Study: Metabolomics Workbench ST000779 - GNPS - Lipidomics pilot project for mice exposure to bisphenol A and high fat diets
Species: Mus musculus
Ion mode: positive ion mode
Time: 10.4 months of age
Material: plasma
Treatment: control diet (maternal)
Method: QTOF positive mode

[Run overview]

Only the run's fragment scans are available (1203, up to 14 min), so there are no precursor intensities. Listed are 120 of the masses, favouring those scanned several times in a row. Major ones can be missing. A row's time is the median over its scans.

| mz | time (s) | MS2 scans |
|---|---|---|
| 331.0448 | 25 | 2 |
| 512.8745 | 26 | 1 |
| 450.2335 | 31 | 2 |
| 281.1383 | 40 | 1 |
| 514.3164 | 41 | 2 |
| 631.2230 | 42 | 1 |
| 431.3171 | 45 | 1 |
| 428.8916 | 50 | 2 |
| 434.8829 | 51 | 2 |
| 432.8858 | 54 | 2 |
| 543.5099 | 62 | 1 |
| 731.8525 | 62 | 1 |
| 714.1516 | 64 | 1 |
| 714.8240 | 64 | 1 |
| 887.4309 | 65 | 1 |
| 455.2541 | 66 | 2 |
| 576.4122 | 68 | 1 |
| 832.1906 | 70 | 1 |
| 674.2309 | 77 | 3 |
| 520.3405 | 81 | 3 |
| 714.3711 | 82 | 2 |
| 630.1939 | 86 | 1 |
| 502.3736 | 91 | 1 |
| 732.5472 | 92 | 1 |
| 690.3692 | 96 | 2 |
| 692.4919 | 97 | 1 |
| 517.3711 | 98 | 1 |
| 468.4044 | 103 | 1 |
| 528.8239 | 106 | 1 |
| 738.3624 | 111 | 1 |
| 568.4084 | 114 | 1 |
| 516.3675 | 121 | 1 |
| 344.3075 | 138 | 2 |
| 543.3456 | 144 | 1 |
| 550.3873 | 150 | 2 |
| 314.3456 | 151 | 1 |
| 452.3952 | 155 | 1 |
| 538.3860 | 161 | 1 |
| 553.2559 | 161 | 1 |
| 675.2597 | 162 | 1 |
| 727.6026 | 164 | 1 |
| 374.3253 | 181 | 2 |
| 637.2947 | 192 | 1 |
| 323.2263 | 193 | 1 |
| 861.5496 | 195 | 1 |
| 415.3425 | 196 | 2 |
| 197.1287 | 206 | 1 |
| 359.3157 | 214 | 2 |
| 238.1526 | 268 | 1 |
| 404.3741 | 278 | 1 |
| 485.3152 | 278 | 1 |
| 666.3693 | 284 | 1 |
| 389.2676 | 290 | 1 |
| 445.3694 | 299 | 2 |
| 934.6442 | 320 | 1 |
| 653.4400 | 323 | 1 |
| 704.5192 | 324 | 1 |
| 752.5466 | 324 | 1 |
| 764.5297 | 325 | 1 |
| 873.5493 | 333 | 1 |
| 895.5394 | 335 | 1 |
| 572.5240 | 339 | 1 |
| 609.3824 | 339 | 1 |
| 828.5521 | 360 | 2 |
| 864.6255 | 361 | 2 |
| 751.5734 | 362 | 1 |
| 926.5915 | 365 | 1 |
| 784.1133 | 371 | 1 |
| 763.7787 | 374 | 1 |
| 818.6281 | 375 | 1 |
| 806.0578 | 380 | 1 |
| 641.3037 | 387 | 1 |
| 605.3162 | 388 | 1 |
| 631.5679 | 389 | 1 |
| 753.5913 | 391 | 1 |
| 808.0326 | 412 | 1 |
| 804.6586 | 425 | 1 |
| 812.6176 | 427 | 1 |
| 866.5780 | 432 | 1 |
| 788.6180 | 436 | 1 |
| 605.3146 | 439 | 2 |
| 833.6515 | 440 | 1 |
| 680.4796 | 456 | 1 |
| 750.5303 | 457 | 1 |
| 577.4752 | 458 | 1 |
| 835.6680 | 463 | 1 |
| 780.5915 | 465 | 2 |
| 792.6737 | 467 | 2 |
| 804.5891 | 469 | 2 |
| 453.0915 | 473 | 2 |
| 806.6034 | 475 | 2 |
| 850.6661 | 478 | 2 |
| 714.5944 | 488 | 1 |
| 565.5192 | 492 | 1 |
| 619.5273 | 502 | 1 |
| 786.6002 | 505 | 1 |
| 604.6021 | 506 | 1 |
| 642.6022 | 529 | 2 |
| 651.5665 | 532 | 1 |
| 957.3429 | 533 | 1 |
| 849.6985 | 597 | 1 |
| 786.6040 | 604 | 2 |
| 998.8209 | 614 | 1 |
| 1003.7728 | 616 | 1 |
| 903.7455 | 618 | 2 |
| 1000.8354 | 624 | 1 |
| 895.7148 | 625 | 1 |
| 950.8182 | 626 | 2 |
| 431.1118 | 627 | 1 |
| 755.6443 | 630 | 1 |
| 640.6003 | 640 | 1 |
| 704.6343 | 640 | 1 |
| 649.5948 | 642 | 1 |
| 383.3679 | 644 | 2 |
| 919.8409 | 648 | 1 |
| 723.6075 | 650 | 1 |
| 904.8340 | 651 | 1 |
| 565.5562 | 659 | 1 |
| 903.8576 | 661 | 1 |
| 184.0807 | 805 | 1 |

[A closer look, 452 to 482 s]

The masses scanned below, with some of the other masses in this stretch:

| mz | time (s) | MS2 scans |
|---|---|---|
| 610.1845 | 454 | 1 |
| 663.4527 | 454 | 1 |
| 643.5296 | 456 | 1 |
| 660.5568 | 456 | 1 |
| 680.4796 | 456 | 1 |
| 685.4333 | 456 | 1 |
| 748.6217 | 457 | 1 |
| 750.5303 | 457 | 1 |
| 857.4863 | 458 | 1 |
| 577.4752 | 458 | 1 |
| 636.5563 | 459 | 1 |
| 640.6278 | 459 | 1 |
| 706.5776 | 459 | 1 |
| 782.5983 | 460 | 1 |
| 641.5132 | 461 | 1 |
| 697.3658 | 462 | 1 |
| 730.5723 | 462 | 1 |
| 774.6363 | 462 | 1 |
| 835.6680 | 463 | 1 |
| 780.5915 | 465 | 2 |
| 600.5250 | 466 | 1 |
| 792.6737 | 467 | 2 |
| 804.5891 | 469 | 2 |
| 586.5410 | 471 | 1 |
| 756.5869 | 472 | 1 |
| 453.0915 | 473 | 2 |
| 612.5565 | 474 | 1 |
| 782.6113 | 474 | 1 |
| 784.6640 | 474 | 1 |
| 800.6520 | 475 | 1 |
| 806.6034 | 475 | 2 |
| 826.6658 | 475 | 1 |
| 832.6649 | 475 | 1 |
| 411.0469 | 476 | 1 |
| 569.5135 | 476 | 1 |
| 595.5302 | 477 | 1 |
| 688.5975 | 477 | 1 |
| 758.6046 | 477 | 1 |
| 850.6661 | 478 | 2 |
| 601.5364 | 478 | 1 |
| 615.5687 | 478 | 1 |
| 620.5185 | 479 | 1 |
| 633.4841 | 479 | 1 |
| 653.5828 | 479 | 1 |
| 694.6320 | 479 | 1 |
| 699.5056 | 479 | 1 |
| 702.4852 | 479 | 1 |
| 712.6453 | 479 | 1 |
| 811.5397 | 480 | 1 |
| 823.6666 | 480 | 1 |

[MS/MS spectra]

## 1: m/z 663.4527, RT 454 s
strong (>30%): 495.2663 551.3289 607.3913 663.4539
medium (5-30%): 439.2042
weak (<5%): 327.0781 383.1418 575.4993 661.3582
Tris(2,4-di-tert-butylphenyl)phosphate, C42H63O4P, [M+H]+, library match (level 2). SMILES CC(C)(C)c1ccc(OP(=O)(Oc2ccc(C(C)(C)C)cc2C(C)(C)C)Oc2ccc(C(C)(C)C)cc2C(C)(C)C)c(C(C)(C)C)c1.
Fragment ions:
- 663.4539 = C42H64O4P+ (precursor)
- 607.3913 = C38H56O4P+ loss of C4H8
- 551.3289 = C34H48O4P+
- 495.2663 = C30H40O4P+
- 439.2042 = C26H32O4P+
- 383.1418 = C22H24O4P+

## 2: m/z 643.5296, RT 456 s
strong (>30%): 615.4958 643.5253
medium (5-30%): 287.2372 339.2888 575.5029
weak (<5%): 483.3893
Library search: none. Candidate ion formulas, none certain: C36H71N2O7+, score 0.41.

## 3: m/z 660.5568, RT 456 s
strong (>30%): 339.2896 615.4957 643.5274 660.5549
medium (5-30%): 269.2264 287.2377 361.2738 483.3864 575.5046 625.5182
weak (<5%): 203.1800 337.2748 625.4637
Level 3: DG 18:1_20:4 | C41H70O5 | [M+NH4]+.
Fragment ions:
- 660.5549 = C41H74NO5+ (precursor)
- 625.5182 = C41H69O4+ loss of H2O + NH3
- 575.5046 = C37H67O4+ loss of C4H7NO
- 361.2738 = C23H37O3+
- 339.2896 = C21H39O3+
- 287.2377 = C20H31O+
- 269.2264 = C20H29+

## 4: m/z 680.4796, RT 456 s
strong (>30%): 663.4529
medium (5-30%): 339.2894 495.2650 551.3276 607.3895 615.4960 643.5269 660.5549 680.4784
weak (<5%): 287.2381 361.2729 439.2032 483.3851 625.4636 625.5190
Elutes with scan 1, and the two masses fit one molecule, C42H63O4P, as [M+H]+ there and [M+NH4]+ here. Tentatively Tris(2,4-di-tert-butylphenyl)phosphate, CC(C)(C)c1ccc(OP(=O)(Oc2ccc(C(C)(C)C)cc2C(C)(C)C)Oc2ccc(C(C)(C)C)cc2C(C)(C)C)c(C(C)(C)C)c1 (C42H63O4P, [M+NH4]+). (p = 0.70). Likely class: Organic phosphoric acids and derivatives.
Fragment ions:
- 680.4784 = C42H67NO4P+ (precursor)
- 663.4529 = C42H64O4P+ loss of NH3
- 607.3895 = C38H56O4P+ loss of C4H11N
- 551.3276 = C34H48O4P+
- 495.2650 = C30H40O4P+
Candidates for C42H63O4P [M+NH4]+, with the chance of each:
- Tris(2,4-di-tert-butylphenyl)phosphate, CC(C)(C)c1ccc(OP(=O)(Oc2ccc(C(C)(C)C)cc2C(C)(C)C)Oc2ccc(C(C)(C)C)cc2C(C)(C)C)c(C(C)(C)C)c1 0.70
- tris(3,5-ditert-butylphenyl) phosphate, CC(C)(C)c1cc(OP(=O)(Oc2cc(C(C)(C)C)cc(C(C)(C)C)c2)Oc2cc(C(C)(C)C)cc(C(C)(C)C)c2)cc(C(C)(C)C)c1 0.04
- something else 0.26

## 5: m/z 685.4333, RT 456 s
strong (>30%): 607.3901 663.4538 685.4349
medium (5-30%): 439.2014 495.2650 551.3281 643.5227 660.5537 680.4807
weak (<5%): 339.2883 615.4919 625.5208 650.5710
Comes out with scan 1, and together they fit one molecule, C42H63O4P, as [M+H]+ there and [M+Na]+ here. That would make the ion C42H63NaO4P+.
Fragment ions:
- 685.4349 = C42H63NaO4P+ (precursor)
- 607.3901 = C36H57NaO4P+ loss of C6H6
- 439.2014 = C24H33NaO4P+

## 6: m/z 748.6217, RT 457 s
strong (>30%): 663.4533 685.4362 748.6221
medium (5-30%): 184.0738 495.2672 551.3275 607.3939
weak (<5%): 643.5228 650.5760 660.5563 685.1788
Ion formula C42H87NO7P+; adduct and structure open. Much of the strong signal is not assigned to this ion.

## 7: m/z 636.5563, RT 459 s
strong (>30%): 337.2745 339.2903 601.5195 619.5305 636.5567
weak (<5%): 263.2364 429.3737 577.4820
The fragments point to diacylglycerol: DG 18:1_18:2, C39H70O5, [M+NH4]+.
Fragment ions:
- 636.5567 = C39H74NO5+ (precursor)
- 619.5305 = C39H71O5+ loss of NH3
- 601.5195 = C39H69O4+ loss of H2O + NH3
- 339.2903 = C21H39O3+
- 337.2745 = C21H37O3+

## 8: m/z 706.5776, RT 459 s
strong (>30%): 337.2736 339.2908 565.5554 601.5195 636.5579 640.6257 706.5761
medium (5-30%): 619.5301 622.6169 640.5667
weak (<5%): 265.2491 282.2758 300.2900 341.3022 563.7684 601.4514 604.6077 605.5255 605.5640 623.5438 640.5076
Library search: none. Candidate ion formulas, none certain: C39H81NO7P+, score 0.25.

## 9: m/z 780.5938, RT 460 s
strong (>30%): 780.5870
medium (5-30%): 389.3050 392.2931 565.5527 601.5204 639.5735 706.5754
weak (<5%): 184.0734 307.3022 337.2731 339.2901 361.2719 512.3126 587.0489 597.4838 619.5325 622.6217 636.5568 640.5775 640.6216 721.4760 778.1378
Best ion formula, uncertain: C45H83NO7P+. (p = 0.88).
Fragment ions:
- 780.5870 = C45H83NO7P+ (precursor)
- 639.5735 = C43H75O3+
- 601.5204 = C39H69O4+
- 597.4838 = C32H70O7P+
- 512.3126 = C27H47NO6P+
- 392.2931 = C20H43NO4P+
- 389.3050 = C25H41O3+
- 339.2901 = C21H39O3+
- 337.2731 = C21H37O3+
- 184.0734 = C5H15NO4P+

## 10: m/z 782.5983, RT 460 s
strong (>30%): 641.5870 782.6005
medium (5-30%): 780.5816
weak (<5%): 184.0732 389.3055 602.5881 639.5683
Best ion formula, uncertain: C45H83NO7P+. The selected precursor is its M+2 isotope peak. (p = 0.65)

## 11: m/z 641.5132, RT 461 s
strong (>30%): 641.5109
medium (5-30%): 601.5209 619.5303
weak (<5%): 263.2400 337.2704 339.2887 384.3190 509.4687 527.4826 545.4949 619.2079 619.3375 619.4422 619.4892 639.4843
Comes out with scan 7, and the two masses fit one molecule, C39H70O5, as [M+NH4]+ there and [M+Na]+ here. That would make the ion C39H70NaO5+.

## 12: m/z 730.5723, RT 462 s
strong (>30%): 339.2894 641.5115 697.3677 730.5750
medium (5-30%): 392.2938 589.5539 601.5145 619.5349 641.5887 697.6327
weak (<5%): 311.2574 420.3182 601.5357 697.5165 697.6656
Best ion formula, uncertain: C41H81NO7P+.

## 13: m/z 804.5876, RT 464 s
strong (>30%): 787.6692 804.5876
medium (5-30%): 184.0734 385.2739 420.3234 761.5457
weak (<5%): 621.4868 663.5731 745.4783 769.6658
Ion formula C47H83NO7P+; adduct and structure open.

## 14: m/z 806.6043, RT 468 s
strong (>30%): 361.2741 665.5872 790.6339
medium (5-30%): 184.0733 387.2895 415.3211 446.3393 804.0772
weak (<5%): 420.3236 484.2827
Ion formula C47H85NO7P+; adduct and structure open.

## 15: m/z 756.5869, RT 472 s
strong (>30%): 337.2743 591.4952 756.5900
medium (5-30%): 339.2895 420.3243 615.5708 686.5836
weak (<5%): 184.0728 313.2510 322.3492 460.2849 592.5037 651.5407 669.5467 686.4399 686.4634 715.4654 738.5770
Best ion formula, uncertain: C43H83NO7P+. (p = 0.64).
Fragment ions:
- 756.5900 = C43H83NO7P+ (precursor)
- 686.5836 = C40H81NO5P+ loss of C3H2O2
- 615.5708 = C41H75O3+
- 420.3243 = C22H47NO4P+
- 339.2895 = C21H39O3+
- 337.2743 = C21H37O3+

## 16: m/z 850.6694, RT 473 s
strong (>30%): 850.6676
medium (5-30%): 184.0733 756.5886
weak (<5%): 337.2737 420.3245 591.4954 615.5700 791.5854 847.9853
Lipid: PC O-42:5 (C50H92NO7P, [M+H]+). Only the total of carbons and double bonds is known.
Fragment ions:
- 850.6676 = C50H93NO7P+ (precursor)
- 756.5886 = C43H83NO7P+ loss of C7H10
- 615.5700 = C41H75O3+
- 420.3245 = C22H47NO4P+
- 337.2737 = C21H37O3+
- 184.0733 = C5H15NO4P+

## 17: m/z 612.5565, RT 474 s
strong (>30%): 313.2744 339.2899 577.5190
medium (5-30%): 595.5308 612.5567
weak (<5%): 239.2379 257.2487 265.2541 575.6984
The fragments point to diacylglycerol: DG 16:0_18:1, C37H70O5, [M+NH4]+.
Fragment ions:
- 612.5567 = C37H74NO5+ (precursor)
- 595.5308 = C37H71O5+ loss of NH3
- 577.5190 = C37H69O4+ loss of H2O + NH3
- 339.2899 = C21H39O3+
- 313.2744 = C19H37O3+

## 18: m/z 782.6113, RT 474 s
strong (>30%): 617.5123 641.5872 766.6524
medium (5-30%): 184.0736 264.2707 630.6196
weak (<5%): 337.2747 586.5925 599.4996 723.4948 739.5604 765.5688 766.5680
Ion formula C45H85NO7P+; adduct and structure open.

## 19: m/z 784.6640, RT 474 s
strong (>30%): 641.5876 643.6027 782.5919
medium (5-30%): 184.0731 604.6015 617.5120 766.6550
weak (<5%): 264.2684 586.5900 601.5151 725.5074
Ion formula C46H90NO8+; adduct and structure open. (p = 0.91).
Fragment ions:
- 766.6550 = C46H88NO7+ loss of H2O
- 643.6027 = C43H79O3+
- 641.5876 = C43H77O3+
- 604.6015 = C40H78NO2+
- 264.2684 = C18H34N+

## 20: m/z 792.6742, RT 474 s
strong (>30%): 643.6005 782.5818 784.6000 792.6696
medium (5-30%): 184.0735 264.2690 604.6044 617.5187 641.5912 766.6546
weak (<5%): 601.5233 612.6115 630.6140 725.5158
Best ion formula, uncertain: C48H90NO7+.

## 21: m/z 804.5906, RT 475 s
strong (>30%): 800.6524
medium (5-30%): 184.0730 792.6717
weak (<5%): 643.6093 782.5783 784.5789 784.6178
Ion formula C45H84NNaO7P+; adduct and structure open. This ion alone may not settle the call. Much of the strong signal is not assigned to this ion.

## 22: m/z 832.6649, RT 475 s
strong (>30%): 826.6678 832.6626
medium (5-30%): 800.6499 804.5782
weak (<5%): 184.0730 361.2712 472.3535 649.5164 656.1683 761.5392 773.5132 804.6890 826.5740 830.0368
Best ion formula, uncertain: C48H91NNaO8+. This ion alone may not settle the call.

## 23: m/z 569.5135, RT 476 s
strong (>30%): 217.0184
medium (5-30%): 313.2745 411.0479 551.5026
Ion formula C35H69O5+; adduct and structure open. Much of the strong signal is not assigned to this ion.

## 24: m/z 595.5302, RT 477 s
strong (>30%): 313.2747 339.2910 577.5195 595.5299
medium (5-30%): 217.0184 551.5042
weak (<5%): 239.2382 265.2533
Comes out with scan 17, and together they fit one molecule, C37H70O5, as [M+NH4]+ there and [M+H]+ here. So this ion is probably C37H71O5+.
Fragment ions:
- 595.5299 = C37H71O5+ (precursor)
- 577.5195 = C37H69O4+ loss of H2O
- 551.5042 = C35H67O4+ loss of C2H4O
- 339.2910 = C21H39O3+
- 313.2747 = C19H37O3+

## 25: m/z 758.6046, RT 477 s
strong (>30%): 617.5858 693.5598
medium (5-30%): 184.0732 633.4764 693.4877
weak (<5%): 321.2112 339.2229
Best ion formula, uncertain: C43H85NO7P+. A better scan would help confirm this. (p = 0.79).
Fragment ions:
- 693.5598 = C42H78O5P+
- 617.5858 = C41H77O3+
- 184.0732 = C5H15NO4P+

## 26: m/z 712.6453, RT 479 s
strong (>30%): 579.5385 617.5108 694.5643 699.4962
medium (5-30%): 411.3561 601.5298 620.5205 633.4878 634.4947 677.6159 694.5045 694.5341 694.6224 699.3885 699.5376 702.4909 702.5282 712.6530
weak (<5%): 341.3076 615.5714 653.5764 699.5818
Best ion formula, uncertain: C43H86NO6+. Much of the strong signal is not assigned to this ion.

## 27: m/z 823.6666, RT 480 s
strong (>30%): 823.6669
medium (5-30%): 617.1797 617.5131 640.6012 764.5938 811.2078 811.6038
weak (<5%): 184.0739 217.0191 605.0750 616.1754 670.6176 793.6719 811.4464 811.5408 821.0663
Ion formula C46H93N2NaO6P+; adduct and structure open. A better scan would help confirm this.

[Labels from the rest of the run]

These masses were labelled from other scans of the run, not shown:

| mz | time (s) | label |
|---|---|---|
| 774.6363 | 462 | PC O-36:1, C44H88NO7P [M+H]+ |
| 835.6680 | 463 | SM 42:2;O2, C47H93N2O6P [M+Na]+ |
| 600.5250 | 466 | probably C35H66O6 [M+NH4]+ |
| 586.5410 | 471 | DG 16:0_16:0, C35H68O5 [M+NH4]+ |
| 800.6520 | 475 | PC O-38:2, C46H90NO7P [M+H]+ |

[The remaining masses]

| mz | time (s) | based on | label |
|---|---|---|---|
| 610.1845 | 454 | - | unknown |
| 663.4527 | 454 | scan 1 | putatively Tris(2,4-di-tert-butylphenyl)phosphate, C42H63O4P [M+H]+, usually a lab contaminant |
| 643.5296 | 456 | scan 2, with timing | probably [M+H]+ of the molecule that gives 660.5568 (DG 18:1_20:4) |
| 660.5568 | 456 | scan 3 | DG 18:1_20:4, C41H70O5 [M+NH4]+ |
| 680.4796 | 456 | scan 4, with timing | probably [M+NH4]+ of the molecule that gives 663.4527 (putatively Tris(2,4-di-tert-butylphenyl)phosphate), usually a lab contaminant |
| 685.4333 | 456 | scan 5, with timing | probably [M+Na]+ of the molecule that gives 663.4527 (putatively Tris(2,4-di-tert-butylphenyl)phosphate), usually a lab contaminant |
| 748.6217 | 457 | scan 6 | probably C42H87NO7P+ (the spectrum may be mixed) |
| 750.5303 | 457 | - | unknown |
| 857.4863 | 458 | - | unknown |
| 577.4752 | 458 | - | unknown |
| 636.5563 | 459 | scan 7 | DG 18:1_18:2, C39H70O5 [M+NH4]+ |
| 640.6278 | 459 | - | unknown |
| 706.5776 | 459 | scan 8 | unknown |
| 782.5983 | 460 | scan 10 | perhaps an isotope peak of C45H83NO7P+ |
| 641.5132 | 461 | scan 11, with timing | probably [M+Na]+ of the molecule that gives 636.5563 (DG 18:1_18:2) |
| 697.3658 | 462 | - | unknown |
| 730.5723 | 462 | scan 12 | tentatively C41H81NO7P+ |
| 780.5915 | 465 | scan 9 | tentatively C45H83NO7P+ |
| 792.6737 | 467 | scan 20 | tentatively C48H90NO7+ |
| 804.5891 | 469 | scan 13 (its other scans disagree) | probably C47H83NO7P+ |
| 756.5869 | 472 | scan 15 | tentatively C43H83NO7P+ |
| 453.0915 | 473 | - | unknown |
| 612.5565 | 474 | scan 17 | DG 16:0_18:1, C37H70O5 [M+NH4]+ |
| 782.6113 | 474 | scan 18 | probably C45H85NO7P+ |
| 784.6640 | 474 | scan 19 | C46H90NO8+ |
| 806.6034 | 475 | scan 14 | probably C47H85NO7P+ |
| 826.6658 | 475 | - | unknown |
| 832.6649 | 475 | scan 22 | tentatively C48H91NNaO8+ |
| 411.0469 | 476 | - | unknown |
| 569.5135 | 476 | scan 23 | probably C35H69O5+ (the spectrum may be mixed) |
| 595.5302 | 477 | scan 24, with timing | probably [M+H]+ of the molecule that gives 612.5565 (DG 16:0_18:1) |
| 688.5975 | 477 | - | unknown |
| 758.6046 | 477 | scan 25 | tentatively C43H85NO7P+ |
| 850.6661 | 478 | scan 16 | PC O-42:5, C50H92NO7P [M+H]+ |
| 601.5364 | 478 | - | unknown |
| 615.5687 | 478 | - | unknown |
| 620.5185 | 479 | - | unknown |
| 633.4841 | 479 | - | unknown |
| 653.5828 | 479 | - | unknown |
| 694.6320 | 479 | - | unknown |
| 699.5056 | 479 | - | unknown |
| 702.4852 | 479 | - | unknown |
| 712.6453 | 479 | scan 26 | tentatively C43H86NO6+ (the spectrum may be mixed) |
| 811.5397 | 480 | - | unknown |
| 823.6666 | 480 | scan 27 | probably C46H93N2NaO6P+ |

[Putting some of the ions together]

- At 454 s, 3 masses probably come from one molecule, putatively Tris(2,4-di-tert-butylphenyl)phosphate (C42H63O4P), usually a lab contaminant: 663.4527 [M+H]+, 685.4333 [M+Na]+ and 680.4796 [M+NH4]+.
- At 456 s, 2 masses probably come from one molecule, DG 18:1_20:4 (C41H70O5): 660.5568 [M+NH4]+ and 643.5296 [M+H]+.
- At 459 s, 2 masses probably come from one molecule, DG 18:1_18:2 (C39H70O5): 636.5563 [M+NH4]+ and 641.5132 [M+Na]+.
- At 474 s, 2 masses probably come from one molecule, DG 16:0_18:1 (C37H70O5): 612.5565 [M+NH4]+ and 595.5302 [M+H]+.